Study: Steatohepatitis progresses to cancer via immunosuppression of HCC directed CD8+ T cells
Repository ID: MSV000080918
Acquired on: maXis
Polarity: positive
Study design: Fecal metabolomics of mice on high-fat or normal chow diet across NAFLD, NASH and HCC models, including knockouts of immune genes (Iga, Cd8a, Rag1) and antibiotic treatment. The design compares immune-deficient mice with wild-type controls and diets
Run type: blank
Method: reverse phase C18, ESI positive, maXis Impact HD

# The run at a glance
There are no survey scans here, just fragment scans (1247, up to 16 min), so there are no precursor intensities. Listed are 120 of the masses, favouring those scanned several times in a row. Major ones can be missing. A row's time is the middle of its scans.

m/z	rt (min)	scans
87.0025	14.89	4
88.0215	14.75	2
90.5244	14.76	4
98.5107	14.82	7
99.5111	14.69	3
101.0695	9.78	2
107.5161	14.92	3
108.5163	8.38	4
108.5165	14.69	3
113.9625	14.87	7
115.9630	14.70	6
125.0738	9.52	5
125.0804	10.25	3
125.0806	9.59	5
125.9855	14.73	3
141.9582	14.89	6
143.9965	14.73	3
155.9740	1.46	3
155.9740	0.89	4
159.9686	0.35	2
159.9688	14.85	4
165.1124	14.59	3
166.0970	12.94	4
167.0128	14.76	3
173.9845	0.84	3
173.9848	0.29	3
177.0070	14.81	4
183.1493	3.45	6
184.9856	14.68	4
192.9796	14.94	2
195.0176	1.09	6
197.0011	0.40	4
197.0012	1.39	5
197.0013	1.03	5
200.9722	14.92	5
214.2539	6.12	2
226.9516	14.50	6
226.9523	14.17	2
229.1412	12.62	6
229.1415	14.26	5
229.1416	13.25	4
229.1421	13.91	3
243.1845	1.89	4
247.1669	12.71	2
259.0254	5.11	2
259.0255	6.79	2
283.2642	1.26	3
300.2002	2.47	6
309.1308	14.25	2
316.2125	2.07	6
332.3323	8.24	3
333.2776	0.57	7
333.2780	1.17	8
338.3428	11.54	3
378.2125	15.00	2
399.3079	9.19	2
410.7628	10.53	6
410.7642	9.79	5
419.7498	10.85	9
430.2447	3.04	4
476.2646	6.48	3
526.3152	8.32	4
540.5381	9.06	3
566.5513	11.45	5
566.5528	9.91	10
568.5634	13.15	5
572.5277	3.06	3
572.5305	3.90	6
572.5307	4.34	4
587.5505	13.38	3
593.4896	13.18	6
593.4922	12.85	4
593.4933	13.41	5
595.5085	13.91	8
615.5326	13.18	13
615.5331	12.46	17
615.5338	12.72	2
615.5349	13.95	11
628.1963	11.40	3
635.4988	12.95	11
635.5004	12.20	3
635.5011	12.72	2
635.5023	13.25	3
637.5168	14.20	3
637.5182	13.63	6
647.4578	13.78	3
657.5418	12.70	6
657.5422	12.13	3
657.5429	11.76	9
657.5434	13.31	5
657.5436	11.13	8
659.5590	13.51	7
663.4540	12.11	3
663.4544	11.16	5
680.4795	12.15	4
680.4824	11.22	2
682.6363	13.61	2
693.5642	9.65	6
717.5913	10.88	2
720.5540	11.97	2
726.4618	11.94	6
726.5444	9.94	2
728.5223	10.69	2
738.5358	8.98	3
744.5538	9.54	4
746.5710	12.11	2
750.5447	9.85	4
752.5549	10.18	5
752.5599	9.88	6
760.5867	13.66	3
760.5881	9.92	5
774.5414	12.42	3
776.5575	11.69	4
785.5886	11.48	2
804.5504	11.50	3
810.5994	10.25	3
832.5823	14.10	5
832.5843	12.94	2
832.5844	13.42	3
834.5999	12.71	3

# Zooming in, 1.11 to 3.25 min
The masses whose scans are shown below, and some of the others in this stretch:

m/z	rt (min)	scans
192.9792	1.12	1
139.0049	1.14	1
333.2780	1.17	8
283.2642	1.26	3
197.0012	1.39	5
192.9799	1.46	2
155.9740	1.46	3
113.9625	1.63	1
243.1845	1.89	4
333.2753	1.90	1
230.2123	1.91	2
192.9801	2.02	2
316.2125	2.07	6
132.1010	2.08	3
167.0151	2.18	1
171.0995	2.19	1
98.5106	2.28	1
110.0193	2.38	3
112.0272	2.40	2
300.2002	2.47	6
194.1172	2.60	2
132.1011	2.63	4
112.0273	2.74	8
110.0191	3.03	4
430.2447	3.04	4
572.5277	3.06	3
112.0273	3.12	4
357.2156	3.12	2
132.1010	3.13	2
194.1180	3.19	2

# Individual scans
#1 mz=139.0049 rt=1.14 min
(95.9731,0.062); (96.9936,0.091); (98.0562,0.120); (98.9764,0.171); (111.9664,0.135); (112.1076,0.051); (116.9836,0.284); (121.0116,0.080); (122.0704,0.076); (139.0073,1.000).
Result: Ion formula probably C3H7O4S+. A better scan would help confirm this.

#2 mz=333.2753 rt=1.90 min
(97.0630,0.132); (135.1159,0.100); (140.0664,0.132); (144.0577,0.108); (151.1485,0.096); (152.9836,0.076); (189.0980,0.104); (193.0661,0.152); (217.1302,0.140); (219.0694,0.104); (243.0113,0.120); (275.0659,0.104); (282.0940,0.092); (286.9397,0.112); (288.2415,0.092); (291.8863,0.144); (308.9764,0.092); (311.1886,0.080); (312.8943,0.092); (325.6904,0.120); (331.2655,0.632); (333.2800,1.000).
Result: Ion formula probably C20H38NaO2+. This ion alone may not settle the call. Some main peaks are unassigned, so the spectrum may be mixed.

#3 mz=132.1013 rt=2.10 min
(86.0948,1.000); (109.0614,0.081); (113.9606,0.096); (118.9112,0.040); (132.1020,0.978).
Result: Likely formula C6H13NO2 ([M+H]+, ion C6H14NO2+). (p = 0.90).
Candidates for C6H13NO2 [M+H]+, with the chance of each:
  Isoleucine, CCC(C)C(N)C(=O)O 0.26
  Leucine, CC(C)CC(N)C(=O)O 0.05
  not listed 0.69
Peak formulas, by exact mass:
  86.0948 = C5H12N+ (loss of CH2O2)
  132.1020 = precursor

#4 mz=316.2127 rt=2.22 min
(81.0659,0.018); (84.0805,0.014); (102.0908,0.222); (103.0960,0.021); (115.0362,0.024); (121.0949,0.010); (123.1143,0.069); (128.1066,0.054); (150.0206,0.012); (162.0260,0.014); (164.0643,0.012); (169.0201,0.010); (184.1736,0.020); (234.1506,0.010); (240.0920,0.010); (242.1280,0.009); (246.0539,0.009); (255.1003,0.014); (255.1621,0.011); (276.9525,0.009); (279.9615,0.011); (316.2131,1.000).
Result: Ion formula probably C16H30NO5+. A better scan would help confirm this. (p = 0.72).
Candidates for C16H29NO5 [M+H]+, with the chance of each:
  COC(=O)CCC(=O)OCCN1C(C)(C)CC(O)CC1(C)C 0.28
  C=C(CC(=O)OC)OOCCN1C(C)(C)CC(O)CC1(C)C 0.09
  not listed 0.63
Peak formulas, by exact mass:
  84.0805 = C5H10N+
  102.0908 = C5H12NO+
  128.1066 = C7H14NO+ (loss of C9H16O4)
  234.1506 = C14H20NO2+
  316.2131 = precursor

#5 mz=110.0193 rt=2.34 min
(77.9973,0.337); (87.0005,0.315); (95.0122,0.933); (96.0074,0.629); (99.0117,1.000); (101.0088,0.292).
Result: Likely inorganic or metal-containing ion. A better scan would help confirm this. (p = 0.80)

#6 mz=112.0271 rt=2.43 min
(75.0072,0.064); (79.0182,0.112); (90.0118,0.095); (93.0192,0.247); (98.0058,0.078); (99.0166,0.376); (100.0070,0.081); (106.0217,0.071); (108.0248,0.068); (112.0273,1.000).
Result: Formula: undetermined. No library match.

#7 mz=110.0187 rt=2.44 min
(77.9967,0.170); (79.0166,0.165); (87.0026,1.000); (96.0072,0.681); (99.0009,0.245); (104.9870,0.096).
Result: Likely inorganic or metal-containing ion. A better scan would help confirm this. (p = 0.80)

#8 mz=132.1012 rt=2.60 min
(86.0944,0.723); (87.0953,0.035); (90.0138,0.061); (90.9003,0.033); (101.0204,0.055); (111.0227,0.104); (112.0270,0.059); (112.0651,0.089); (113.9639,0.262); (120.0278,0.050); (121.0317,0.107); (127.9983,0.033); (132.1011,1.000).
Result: The ion is C6H14NO2+. A better scan would help confirm this.

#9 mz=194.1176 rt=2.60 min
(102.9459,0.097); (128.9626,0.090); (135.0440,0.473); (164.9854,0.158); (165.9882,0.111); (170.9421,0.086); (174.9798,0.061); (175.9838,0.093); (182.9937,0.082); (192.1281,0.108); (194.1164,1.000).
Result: Ion formula probably C11H16NO2+.

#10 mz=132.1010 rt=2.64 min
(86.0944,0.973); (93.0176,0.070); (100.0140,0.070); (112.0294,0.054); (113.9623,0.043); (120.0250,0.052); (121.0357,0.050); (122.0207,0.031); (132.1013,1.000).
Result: The ion is C6H14NO2+. A better scan would help confirm this.

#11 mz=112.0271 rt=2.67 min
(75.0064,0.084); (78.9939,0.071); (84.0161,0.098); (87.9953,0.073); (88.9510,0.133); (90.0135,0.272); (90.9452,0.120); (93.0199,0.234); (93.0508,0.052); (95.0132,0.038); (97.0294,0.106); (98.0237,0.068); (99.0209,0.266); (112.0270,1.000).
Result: Formula: undetermined. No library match.

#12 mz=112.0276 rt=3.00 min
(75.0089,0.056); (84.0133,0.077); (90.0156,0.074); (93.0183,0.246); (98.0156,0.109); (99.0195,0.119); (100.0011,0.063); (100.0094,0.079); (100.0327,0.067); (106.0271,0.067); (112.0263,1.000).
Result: Formula: undetermined. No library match.

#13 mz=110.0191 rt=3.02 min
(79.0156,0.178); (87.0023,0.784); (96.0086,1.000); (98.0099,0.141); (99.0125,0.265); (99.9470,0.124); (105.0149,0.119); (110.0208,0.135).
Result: Likely inorganic or metal-containing ion. (p = 0.81)

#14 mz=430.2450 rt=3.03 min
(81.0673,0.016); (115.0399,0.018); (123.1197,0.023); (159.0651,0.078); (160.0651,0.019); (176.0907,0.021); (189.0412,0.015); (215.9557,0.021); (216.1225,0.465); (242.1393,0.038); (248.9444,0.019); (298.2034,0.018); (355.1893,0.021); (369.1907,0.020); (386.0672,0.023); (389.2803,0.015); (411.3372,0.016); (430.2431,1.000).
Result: [M+H]+ of C21H35NO8; best candidate, uncertain: COC(=O)CCC(=O)OCCN1C(C)(C)CC(OC(=O)CCC(=O)OC)CC1(C)C. (p = 0.63). Class: Carboxylic acids and derivatives.
Candidates for C21H35NO8 [M+H]+, with the chance of each:
  COC(=O)CCC(=O)OCCN1C(C)(C)CC(OC(=O)CCC(=O)OC)CC1(C)C 0.63
  CC1(C)CC(OC(=O)CCCC(=O)O)CC(C)(C)N1CCOC(=O)CCCC(=O)O (in silico) 0.03
  not listed 0.34
Peak formulas, by exact mass:
  159.0651 = C7H11O4+
  176.0907 = C7H14NO4+
  216.1225 = C10H18NO4+
  242.1393 = C12H20NO4+ (loss of C9H16O4)
  369.1907 = C19H29O7+ (loss of C2H7NO)
  430.2431 = precursor

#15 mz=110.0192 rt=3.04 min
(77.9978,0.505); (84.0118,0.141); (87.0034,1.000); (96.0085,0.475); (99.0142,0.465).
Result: Likely inorganic or metal-containing ion. (p = 0.81)

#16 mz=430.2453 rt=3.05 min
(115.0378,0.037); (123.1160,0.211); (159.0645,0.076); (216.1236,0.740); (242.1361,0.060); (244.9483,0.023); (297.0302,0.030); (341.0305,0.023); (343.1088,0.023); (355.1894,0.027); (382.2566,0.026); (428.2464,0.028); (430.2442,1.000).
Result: [M+H]+ of C21H35NO8; best candidate, uncertain: COC(=O)CCC(=O)OCCN1C(C)(C)CC(OC(=O)CCC(=O)OC)CC1(C)C. (p = 0.64). Class: Carboxylic acids and derivatives.
Candidates for C21H35NO8 [M+H]+, with the chance of each:
  COC(=O)CCC(=O)OCCN1C(C)(C)CC(OC(=O)CCC(=O)OC)CC1(C)C 0.64
  CC1(C)CC(OC(=O)CCCC(=O)O)CC(C)(C)N1CCOC(=O)CCCC(=O)O (in silico) 0.03
  not listed 0.33
Peak formulas, by exact mass:
  115.0378 = C5H7O3+
  123.1160 = C9H15+
  159.0645 = C7H11O4+
  216.1236 = C10H18NO4+
  242.1361 = C12H20NO4+ (loss of C9H16O4)
  430.2442 = precursor

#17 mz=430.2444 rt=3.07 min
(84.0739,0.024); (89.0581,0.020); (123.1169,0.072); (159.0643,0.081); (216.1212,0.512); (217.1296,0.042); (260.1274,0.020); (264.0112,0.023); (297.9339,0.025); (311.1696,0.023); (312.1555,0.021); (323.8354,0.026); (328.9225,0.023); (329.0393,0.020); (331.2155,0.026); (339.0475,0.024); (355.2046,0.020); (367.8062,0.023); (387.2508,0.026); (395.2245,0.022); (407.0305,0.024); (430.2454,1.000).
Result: [M+H]+ of C21H35NO8; best candidate, uncertain: COC(=O)CCC(=O)OCCN1C(C)(C)CC(OC(=O)CCC(=O)OC)CC1(C)C. (p = 0.63). Class: Carboxylic acids and derivatives. A better scan would help confirm this.
Candidates for C21H35NO8 [M+H]+, with the chance of each:
  COC(=O)CCC(=O)OCCN1C(C)(C)CC(OC(=O)CCC(=O)OC)CC1(C)C 0.63
  not listed 0.37
Peak formulas, by exact mass:
  123.1169 = C9H15+
  159.0643 = C7H11O4+
  216.1212 = C10H18NO4+
  311.1696 = C13H27O8+ (loss of C8H9N)
  430.2454 = precursor

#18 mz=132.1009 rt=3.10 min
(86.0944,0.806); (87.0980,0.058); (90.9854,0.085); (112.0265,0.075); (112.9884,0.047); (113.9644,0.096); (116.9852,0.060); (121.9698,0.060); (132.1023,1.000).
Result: Ion formula probably C6H14NO2+.

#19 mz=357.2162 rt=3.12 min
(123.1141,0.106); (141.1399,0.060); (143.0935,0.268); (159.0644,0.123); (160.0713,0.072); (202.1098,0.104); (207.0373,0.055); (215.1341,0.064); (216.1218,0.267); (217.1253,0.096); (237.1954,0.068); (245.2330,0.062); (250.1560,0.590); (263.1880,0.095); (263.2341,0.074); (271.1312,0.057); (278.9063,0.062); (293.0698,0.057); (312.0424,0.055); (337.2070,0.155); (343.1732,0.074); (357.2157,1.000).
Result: Mass differences fit HF to 337.2070. Small ions: 141.1399 C8H17N2+. Formula: undetermined. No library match.

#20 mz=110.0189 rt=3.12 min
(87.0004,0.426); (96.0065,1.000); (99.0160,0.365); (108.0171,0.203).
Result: Likely inorganic or metal-containing ion. A better scan would help confirm this. (p = 0.80)

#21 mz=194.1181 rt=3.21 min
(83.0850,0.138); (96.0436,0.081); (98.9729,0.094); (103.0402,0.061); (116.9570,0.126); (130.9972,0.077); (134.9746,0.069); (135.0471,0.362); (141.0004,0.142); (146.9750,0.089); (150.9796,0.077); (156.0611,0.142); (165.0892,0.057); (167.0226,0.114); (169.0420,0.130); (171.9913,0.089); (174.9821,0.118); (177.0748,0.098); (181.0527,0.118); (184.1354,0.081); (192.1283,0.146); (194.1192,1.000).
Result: Ion formula probably C11H16NO2+. A better scan would help confirm this.

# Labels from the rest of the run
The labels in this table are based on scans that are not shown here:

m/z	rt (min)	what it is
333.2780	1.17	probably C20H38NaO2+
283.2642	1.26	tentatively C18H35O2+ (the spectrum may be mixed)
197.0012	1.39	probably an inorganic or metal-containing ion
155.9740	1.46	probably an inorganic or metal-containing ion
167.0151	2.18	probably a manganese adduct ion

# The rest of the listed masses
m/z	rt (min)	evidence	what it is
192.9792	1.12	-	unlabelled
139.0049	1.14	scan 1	tentatively C3H7O4S+
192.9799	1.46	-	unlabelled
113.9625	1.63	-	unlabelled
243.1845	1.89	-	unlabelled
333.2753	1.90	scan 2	tentatively C20H38NaO2+ (the spectrum may be mixed)
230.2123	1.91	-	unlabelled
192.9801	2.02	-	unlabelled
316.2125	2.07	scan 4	tentatively C16H30NO5+
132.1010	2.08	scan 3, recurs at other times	probably C6H13NO2 [M+H]+ (perhaps background, or a peak's tail)
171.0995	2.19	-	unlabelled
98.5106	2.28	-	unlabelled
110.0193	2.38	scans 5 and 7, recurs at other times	probably an inorganic or metal-containing ion (perhaps background, or a peak's tail)
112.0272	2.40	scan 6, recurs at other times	unlabelled (perhaps background, or a peak's tail)
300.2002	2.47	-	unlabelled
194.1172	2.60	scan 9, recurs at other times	tentatively C11H16NO2+ (perhaps background, or a peak's tail)
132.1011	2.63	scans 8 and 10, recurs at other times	probably C6H14NO2+ (perhaps background, or a peak's tail)
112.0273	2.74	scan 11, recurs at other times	unlabelled (perhaps background, or a peak's tail)
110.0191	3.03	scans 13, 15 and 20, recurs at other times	probably an inorganic or metal-containing ion (perhaps background, or a peak's tail)
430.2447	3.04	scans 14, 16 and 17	tentatively COC(=O)CCC(=O)OCCN1C(C)(C)CC(OC(=O)CCC(=O)OC)CC1(C)C, C21H35NO8 [M+H]+, usually a lab contaminant
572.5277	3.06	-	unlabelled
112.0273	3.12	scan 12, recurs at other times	unlabelled (perhaps background, or a peak's tail)
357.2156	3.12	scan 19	unlabelled
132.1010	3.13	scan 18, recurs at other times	tentatively C6H14NO2+ (perhaps background, or a peak's tail)
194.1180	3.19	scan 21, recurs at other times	tentatively C11H16NO2+ (perhaps background, or a peak's tail)